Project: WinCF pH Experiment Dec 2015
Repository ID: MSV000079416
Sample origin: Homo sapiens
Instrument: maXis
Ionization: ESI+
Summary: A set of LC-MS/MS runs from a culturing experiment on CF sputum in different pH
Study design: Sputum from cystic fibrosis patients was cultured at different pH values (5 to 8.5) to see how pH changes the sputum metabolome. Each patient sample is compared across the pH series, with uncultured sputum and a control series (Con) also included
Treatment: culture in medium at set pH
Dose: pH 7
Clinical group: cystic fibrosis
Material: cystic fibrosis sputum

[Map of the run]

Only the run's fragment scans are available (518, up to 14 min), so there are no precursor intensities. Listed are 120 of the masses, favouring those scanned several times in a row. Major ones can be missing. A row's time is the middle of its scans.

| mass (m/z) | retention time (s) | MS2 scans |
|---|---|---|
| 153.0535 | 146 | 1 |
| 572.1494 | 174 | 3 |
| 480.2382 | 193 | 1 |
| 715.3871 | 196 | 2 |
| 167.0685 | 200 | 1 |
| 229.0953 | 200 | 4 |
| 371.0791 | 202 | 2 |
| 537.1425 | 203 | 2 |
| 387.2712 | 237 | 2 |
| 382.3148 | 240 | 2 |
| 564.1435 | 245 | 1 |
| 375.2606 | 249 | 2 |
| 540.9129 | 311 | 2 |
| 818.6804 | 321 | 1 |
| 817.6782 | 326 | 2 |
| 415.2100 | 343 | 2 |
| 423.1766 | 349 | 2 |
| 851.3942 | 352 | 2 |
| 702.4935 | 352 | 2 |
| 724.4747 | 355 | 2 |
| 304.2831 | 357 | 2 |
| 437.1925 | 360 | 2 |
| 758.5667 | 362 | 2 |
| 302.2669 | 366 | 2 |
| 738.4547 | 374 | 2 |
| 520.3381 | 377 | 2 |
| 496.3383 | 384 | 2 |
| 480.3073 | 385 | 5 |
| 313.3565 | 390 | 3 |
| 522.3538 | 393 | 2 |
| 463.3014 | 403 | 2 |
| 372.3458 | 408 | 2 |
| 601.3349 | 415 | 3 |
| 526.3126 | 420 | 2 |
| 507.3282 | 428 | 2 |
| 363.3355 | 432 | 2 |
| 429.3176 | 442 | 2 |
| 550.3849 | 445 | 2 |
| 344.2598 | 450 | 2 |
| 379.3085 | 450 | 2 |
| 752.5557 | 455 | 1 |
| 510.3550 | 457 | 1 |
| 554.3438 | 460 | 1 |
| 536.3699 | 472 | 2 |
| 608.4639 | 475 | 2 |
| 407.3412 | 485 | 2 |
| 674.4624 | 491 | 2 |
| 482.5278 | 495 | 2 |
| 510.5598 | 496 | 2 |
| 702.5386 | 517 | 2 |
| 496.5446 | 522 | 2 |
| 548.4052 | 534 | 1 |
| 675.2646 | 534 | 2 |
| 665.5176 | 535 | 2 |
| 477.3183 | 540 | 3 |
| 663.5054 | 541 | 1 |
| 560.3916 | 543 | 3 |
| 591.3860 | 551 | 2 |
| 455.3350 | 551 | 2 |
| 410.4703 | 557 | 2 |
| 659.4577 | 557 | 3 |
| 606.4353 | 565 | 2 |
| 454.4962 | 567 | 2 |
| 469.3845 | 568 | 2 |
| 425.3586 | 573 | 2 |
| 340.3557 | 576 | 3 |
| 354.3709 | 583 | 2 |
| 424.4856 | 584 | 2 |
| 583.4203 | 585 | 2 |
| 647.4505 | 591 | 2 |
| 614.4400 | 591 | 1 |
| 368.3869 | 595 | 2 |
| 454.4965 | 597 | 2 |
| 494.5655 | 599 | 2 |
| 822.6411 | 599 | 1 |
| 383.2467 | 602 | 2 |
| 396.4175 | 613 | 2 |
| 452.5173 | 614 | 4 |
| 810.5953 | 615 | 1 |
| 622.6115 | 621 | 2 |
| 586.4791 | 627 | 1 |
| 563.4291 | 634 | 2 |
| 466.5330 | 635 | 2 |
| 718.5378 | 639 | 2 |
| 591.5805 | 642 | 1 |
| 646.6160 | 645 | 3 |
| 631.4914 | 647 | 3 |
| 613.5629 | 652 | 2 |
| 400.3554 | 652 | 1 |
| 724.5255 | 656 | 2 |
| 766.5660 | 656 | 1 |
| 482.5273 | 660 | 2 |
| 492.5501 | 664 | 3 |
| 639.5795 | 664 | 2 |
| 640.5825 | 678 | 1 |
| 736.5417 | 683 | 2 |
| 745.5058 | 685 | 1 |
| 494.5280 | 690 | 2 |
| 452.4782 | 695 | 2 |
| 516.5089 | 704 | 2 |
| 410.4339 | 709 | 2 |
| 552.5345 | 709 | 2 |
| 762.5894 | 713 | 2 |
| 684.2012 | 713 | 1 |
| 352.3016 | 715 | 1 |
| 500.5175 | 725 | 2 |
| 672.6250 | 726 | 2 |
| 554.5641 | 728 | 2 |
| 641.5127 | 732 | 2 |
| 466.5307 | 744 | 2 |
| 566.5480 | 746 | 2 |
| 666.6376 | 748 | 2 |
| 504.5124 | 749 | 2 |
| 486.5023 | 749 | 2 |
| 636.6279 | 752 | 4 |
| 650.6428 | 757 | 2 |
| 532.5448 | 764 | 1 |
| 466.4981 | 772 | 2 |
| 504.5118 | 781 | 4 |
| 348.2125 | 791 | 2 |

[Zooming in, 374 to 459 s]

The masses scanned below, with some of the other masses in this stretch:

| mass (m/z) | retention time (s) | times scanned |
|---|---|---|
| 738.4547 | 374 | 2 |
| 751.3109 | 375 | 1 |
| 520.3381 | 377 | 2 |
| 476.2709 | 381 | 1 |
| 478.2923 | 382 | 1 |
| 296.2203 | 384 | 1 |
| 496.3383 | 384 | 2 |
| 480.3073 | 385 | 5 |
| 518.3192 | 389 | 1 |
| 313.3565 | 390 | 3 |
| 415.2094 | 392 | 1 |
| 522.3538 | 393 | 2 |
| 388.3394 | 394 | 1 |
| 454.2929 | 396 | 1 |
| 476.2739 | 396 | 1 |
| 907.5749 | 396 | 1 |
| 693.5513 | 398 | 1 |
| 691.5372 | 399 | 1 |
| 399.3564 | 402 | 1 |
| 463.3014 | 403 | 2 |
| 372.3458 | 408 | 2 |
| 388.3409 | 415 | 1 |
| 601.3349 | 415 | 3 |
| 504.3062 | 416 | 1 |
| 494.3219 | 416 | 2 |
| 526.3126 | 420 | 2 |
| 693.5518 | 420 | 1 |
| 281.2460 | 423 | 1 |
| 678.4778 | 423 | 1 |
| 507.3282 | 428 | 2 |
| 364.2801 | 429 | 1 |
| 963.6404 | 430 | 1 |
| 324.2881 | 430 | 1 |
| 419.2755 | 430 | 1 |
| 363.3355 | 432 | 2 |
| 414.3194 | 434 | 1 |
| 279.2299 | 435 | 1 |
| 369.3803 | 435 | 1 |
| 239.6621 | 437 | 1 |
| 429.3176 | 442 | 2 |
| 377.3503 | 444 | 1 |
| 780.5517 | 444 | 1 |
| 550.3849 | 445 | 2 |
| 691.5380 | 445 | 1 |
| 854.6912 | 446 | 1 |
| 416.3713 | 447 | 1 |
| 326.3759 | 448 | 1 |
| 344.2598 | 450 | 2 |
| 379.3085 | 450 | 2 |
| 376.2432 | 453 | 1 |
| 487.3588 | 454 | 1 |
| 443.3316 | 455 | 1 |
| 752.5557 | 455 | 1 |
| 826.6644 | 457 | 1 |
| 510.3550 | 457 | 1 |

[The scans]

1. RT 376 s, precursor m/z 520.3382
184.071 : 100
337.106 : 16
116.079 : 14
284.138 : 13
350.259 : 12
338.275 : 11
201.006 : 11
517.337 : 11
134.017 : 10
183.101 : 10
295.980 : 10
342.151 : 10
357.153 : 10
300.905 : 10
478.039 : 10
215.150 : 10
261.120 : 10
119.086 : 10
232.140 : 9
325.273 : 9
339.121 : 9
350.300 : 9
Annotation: Best ion formula, uncertain: C26H51NO7P+.

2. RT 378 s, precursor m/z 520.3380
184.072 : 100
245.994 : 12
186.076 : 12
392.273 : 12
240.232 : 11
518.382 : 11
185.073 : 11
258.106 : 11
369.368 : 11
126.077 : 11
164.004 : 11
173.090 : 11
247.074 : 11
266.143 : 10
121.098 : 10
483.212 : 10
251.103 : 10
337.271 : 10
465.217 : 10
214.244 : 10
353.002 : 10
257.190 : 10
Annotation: Best ion formula, uncertain: C26H51NO7P+.

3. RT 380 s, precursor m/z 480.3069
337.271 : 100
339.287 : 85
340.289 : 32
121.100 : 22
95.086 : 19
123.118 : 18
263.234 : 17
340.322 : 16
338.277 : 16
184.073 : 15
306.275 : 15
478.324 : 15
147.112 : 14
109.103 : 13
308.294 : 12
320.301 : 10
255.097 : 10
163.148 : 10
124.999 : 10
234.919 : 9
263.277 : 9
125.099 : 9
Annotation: Best ion formula, uncertain: C23H47NO7P+. Class: Glycerophospholipids.
Fragment ions: 340.322 = C21H42NO2+; 339.287 = C21H39O3+; 337.271 = C21H37O3+; 308.294 = C20H38NO+; 255.097 = C9H20O6P+; 184.073 = C5H15NO4P+; 163.148 = C12H19+; 124.999 = C2H6O4P+; 121.100 = C9H13+; 95.086 = C7H11+

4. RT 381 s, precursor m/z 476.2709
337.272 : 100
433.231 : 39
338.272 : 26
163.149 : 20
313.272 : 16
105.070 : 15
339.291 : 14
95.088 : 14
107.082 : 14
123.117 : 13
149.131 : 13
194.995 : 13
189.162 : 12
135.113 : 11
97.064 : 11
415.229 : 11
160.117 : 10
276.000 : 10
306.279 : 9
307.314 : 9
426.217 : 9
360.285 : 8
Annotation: Tentatively the lipid LPE 16:0 (C21H44NO7P, [M+Na]+). A better scan would help confirm this.
Fragment ions: 433.231 = C19H39NaO7P+; 313.272 = C19H37O3+; 306.279 = C20H36NO+; 189.162 = C14H21+; 149.131 = C11H17+; 123.117 = C9H15+; 105.070 = C8H9+; 97.064 = C6H9O+

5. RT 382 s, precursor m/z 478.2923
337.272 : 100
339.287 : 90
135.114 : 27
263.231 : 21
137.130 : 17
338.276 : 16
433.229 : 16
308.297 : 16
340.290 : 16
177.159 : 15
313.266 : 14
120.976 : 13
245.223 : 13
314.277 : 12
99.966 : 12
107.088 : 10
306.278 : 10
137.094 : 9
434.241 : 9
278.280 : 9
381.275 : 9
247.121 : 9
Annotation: Best ion formula, uncertain: C23H45NO7P+.
Fragment ions: 381.275 = C19H42O5P+; 339.287 = C21H39O3+; 337.272 = C21H37O3+; 306.278 = C20H36NO+; 137.094 = C9H13O+

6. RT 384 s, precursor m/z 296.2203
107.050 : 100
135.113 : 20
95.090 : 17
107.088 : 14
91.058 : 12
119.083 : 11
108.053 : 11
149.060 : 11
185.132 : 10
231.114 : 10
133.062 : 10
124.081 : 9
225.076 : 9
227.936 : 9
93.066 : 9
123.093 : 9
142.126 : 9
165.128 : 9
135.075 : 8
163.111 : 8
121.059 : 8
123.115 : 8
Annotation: The ion is C17H30NO3+.

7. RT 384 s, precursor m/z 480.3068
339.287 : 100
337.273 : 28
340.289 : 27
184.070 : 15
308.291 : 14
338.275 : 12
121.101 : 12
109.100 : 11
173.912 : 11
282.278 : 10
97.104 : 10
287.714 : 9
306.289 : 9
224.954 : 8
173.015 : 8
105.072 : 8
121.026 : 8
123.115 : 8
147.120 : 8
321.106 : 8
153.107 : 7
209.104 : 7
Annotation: The ion is C23H47NO7P+.
Fragment ions: 339.287 = C21H39O3+; 337.273 = C21H37O3+; 282.278 = C18H36NO+; 121.101 = C9H13+; 109.100 = C8H13+

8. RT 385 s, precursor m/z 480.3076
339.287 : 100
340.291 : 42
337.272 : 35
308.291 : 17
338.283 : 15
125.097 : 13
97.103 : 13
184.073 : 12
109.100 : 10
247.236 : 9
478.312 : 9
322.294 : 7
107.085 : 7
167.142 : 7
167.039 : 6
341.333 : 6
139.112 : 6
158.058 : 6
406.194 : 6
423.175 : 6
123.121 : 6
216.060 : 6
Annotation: Best ion formula, uncertain: C23H47NO7P+.
Fragment ions: 339.287 = C21H39O3+; 338.283 = C17H41NO3P+; 337.272 = C21H37O3+; 184.073 = C5H15NO4P+; 167.142 = C11H19O+; 158.058 = C3H13NO4P+; 139.112 = C9H15O+; 125.097 = C8H13O+; 109.100 = C8H13+; 107.085 = C8H11+

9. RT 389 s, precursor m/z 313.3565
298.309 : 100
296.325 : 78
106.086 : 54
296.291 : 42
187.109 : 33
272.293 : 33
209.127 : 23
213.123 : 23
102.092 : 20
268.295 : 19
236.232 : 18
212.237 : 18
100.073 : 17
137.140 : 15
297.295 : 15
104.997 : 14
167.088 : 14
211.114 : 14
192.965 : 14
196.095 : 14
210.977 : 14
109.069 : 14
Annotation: Best ion formula, uncertain: C20H45N2+. A better scan would help confirm this. Some main peaks are unassigned, so the spectrum may be mixed.

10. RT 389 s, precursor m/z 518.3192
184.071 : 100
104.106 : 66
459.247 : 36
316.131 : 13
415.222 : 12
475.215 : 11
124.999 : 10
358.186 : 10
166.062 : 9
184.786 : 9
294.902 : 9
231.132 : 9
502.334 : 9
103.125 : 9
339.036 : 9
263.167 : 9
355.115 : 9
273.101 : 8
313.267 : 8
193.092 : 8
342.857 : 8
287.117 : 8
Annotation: Tentatively the lipid LPC 18:3 (C26H48NO7P, [M+H]+).
Fragment ions: 459.247 = C23H40O7P+; 415.222 = C21H36O6P+; 316.131 = C14H23NO5P+; 184.071 = C5H15NO4P+; 166.062 = C5H13NO3P+; 124.999 = C2H6O4P+; 104.106 = C5H14NO+

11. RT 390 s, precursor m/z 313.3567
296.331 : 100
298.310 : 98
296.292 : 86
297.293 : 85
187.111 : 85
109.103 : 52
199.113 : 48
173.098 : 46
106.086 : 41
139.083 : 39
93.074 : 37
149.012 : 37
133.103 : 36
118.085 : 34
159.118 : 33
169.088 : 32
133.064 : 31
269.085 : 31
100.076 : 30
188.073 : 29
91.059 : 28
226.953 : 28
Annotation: The ion is C20H45N2+. A better scan would help confirm this. Some main peaks are unassigned, so the spectrum may be mixed.

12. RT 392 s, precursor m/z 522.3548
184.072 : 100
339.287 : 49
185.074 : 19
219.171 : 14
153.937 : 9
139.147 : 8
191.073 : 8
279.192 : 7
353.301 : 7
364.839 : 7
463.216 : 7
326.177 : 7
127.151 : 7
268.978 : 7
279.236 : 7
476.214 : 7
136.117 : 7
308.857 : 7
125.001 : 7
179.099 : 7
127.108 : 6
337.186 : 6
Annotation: Best ion formula, uncertain: C26H53NO7P+.
Fragment ions: 339.287 = C21H39O3+; 184.072 = C5H15NO4P+; 139.147 = C10H19+

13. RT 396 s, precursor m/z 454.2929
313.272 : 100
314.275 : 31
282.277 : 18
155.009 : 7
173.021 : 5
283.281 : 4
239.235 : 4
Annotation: The ion is C21H45NO7P+.
Fragment ions: 313.272 = C19H37O3+; 282.277 = C18H36NO+; 239.235 = C16H31O+; 173.021 = C3H10O6P+; 155.009 = C3H8O5P+

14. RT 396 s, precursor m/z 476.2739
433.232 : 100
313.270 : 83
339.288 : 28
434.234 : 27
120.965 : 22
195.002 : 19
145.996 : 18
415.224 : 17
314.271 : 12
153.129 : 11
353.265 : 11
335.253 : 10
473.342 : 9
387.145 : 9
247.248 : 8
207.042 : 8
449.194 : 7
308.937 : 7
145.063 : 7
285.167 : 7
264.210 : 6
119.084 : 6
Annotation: Likely the lipid LPE 16:0 (C21H44NO7P, [M+Na]+).
Fragment ions: 433.232 = C19H39NaO7P+; 353.265 = C19H38NaO4+; 339.288 = C19H40NaO3+; 335.253 = C19H36NaO3+; 195.002 = C3H9NaO6P+; 145.063 = C10H9O+

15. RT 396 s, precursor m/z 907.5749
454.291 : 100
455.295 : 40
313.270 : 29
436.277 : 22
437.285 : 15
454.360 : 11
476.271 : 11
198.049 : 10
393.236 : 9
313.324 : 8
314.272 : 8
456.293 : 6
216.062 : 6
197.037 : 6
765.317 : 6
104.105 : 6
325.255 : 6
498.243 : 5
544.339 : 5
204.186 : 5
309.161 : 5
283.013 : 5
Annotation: Appears at about the same time as scan 14, and the two masses fit one molecule, C21H44NO7P, as [M+Na]+ there and [2M+H]+ here. That would make the ion C42H89N2O14P2+.
Fragment ions: 216.062 = C5H15NO6P+; 104.105 = C5H14NO+

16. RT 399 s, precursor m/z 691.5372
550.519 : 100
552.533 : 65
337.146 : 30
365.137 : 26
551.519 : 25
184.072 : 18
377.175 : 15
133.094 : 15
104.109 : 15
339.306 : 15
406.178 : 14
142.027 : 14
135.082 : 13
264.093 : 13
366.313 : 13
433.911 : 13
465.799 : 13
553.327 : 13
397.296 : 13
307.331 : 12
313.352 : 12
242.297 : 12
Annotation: Ranked ion formulas (unconfirmed): C44H71N2O4+, score 0.08. Precursor loses C2H8NO4P to 550.519.

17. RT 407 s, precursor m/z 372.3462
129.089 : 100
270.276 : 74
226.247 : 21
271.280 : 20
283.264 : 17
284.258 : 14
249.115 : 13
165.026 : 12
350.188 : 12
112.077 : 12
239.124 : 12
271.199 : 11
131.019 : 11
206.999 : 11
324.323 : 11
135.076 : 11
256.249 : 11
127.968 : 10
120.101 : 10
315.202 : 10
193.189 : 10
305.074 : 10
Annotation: Best ion formula, uncertain: C22H46NO3+. Some main peaks are unassigned, so the spectrum may be mixed.

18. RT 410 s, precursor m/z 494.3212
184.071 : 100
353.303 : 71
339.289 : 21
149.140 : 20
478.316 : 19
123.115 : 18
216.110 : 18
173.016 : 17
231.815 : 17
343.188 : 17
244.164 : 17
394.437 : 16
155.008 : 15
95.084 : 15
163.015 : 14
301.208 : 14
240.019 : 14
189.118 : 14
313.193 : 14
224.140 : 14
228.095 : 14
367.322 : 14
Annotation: Best ion formula, uncertain: C24H49NO7P+.

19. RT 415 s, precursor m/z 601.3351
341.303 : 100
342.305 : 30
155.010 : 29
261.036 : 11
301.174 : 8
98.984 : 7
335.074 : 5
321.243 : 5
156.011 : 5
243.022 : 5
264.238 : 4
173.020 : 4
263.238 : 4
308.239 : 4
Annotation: Likely the lipid LPI 18:0 (C27H53O12P, [M+H]+).
Fragment ions: 341.303 = C21H41O3+; 335.074 = C9H20O11P+; 321.243 = C20H33O3+; 261.036 = C6H14O9P+; 173.020 = C3H10O6P+; 155.010 = C3H8O5P+; 98.984 = H4O4P+

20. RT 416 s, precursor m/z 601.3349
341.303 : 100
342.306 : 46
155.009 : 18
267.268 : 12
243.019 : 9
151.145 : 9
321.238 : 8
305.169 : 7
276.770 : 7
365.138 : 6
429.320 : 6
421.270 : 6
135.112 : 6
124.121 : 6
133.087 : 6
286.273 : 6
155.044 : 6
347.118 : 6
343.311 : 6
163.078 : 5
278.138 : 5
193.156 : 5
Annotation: Tentatively the lipid LPI 18:0 (C27H53O12P, [M+H]+). A better scan would help confirm this.
Fragment ions: 429.320 = C24H45O6+; 421.270 = C21H42O6P+; 341.303 = C21H41O3+; 267.268 = C18H35O+; 243.019 = C13H8O3P+; 155.009 = C3H8O5P+

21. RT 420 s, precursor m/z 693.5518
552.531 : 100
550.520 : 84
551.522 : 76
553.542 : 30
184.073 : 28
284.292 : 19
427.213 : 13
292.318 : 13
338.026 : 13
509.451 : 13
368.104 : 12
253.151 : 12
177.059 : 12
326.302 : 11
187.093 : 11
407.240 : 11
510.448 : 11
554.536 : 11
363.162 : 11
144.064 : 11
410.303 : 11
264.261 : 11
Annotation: Precursor loses C2H8NO4P to 552.531. Low-mass fragments fit 144.064 C6H10NO3+.

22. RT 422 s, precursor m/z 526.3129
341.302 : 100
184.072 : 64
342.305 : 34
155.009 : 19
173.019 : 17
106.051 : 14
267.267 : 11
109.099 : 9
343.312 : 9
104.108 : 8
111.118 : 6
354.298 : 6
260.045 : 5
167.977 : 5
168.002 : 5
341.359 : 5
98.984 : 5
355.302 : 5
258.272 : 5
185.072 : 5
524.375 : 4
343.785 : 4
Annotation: Tentatively the lipid LPS 18:0 (C24H48NO9P, [M+H]+).
Fragment ions: 354.298 = C21H40NO3+; 341.302 = C21H41O3+; 267.267 = C18H35O+; 184.072 = C5H15NO4P+; 173.019 = C3H10O6P+; 155.009 = C3H8O5P+; 98.984 = H4O4P+

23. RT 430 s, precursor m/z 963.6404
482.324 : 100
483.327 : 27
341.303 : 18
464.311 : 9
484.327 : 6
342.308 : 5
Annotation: The ion is C46H97N2O14P2+.
Fragment ions: 341.303 = C21H41O3+

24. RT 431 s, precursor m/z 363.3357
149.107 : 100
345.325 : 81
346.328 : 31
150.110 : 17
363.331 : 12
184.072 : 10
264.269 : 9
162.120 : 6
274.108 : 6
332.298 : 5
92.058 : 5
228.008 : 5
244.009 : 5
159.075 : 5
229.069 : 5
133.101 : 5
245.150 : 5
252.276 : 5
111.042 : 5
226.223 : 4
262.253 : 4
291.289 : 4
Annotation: Best ion formula, uncertain: C23H43N2O+.
Fragment ions: 345.325 = C23H41N2+; 264.269 = C18H34N+; 262.253 = C18H32N+; 149.107 = C9H13N2+; 133.101 = C10H13+

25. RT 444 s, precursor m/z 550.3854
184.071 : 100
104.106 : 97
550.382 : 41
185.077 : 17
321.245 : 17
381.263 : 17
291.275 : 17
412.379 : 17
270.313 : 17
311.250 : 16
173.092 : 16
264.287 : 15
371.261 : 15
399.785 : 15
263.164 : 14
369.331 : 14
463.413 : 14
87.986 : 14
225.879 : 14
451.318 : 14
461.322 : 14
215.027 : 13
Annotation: Best ion formula, uncertain: C28H57NO7P+.

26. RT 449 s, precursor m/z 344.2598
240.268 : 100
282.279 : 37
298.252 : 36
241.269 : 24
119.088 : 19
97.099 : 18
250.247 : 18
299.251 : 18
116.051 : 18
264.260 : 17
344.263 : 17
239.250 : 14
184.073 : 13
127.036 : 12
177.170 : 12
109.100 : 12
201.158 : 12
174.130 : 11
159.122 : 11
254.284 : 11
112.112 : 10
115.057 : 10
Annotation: Best ion formula, uncertain: C19H38NO2S+.

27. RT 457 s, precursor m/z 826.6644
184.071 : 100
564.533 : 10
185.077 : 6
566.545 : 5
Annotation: Level 3: PC O-40:3 | C48H92NO7P | [M+H]+. Only the total of carbons and double bonds is known.
Fragment ions: 566.545 = C36H72NO3+; 564.533 = C36H70NO3+; 184.071 = C5H15NO4P+

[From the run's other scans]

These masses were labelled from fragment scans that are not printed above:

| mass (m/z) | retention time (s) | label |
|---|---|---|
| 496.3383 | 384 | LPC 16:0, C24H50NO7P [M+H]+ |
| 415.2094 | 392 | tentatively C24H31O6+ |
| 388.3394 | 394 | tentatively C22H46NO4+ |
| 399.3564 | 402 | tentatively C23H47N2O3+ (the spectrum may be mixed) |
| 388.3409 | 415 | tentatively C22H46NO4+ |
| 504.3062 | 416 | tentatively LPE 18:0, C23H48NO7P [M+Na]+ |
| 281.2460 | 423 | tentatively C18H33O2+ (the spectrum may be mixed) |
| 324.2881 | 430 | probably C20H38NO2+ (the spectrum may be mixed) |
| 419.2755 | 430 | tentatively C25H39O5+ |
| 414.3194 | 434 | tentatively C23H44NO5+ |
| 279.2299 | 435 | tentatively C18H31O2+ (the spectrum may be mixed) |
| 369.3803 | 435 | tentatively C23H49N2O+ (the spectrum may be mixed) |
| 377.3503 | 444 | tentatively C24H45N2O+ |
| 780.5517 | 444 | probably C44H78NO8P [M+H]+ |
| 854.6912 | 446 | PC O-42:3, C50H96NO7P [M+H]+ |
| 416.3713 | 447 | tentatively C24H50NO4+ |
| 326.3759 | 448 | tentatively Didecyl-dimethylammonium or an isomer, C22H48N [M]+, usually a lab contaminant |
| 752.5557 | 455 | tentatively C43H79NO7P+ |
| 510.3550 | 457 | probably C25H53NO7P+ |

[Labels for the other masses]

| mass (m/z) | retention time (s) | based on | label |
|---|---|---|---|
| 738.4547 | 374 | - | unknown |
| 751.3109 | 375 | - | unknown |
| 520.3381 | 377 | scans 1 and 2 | tentatively C26H51NO7P+ |
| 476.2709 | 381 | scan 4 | tentatively LPE 16:0, C21H44NO7P [M+Na]+ |
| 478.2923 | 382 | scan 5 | tentatively C23H45NO7P+ |
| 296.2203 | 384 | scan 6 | probably C17H30NO3+ |
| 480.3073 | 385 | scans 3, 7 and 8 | tentatively C23H47NO7P+ |
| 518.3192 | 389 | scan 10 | tentatively LPC 18:3, C26H48NO7P [M+H]+ |
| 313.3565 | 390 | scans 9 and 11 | tentatively C20H45N2+ (the spectrum may be mixed) |
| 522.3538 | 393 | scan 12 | tentatively C26H53NO7P+ |
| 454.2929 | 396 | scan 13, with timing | probably [M+H]+ of the molecule that gives 476.2739 (likely LPE 16:0) |
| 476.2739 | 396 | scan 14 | likely LPE 16:0, C21H44NO7P [M+Na]+ |
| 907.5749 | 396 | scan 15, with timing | probably [2M+H]+ of the molecule that gives 476.2739 (likely LPE 16:0) |
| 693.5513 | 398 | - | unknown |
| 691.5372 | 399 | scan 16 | unknown |
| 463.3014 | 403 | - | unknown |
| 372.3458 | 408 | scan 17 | tentatively C22H46NO3+ (the spectrum may be mixed) |
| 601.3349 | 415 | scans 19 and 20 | likely LPI 18:0, C27H53O12P [M+H]+ |
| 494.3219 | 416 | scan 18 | tentatively C24H49NO7P+ |
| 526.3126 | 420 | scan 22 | tentatively LPS 18:0, C24H48NO9P [M+H]+ |
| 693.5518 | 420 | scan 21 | unknown |
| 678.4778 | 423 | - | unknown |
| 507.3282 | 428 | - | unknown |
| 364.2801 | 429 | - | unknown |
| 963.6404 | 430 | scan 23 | C46H97N2O14P2+ |
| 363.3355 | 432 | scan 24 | tentatively C23H43N2O+ |
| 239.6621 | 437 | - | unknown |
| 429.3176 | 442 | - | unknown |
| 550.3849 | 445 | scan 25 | tentatively C28H57NO7P+ |
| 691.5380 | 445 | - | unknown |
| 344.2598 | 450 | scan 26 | tentatively C19H38NO2S+ |
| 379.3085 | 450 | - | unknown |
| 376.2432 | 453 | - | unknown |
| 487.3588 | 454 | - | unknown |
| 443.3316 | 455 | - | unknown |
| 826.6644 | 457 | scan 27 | PC O-40:3, C48H92NO7P [M+H]+ |

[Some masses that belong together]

- At 396 s, 3 masses probably come from one molecule, likely LPE 16:0 (C21H44NO7P): 476.2739 [M+Na]+, 454.2929 [M+H]+ and 907.5749 [2M+H]+.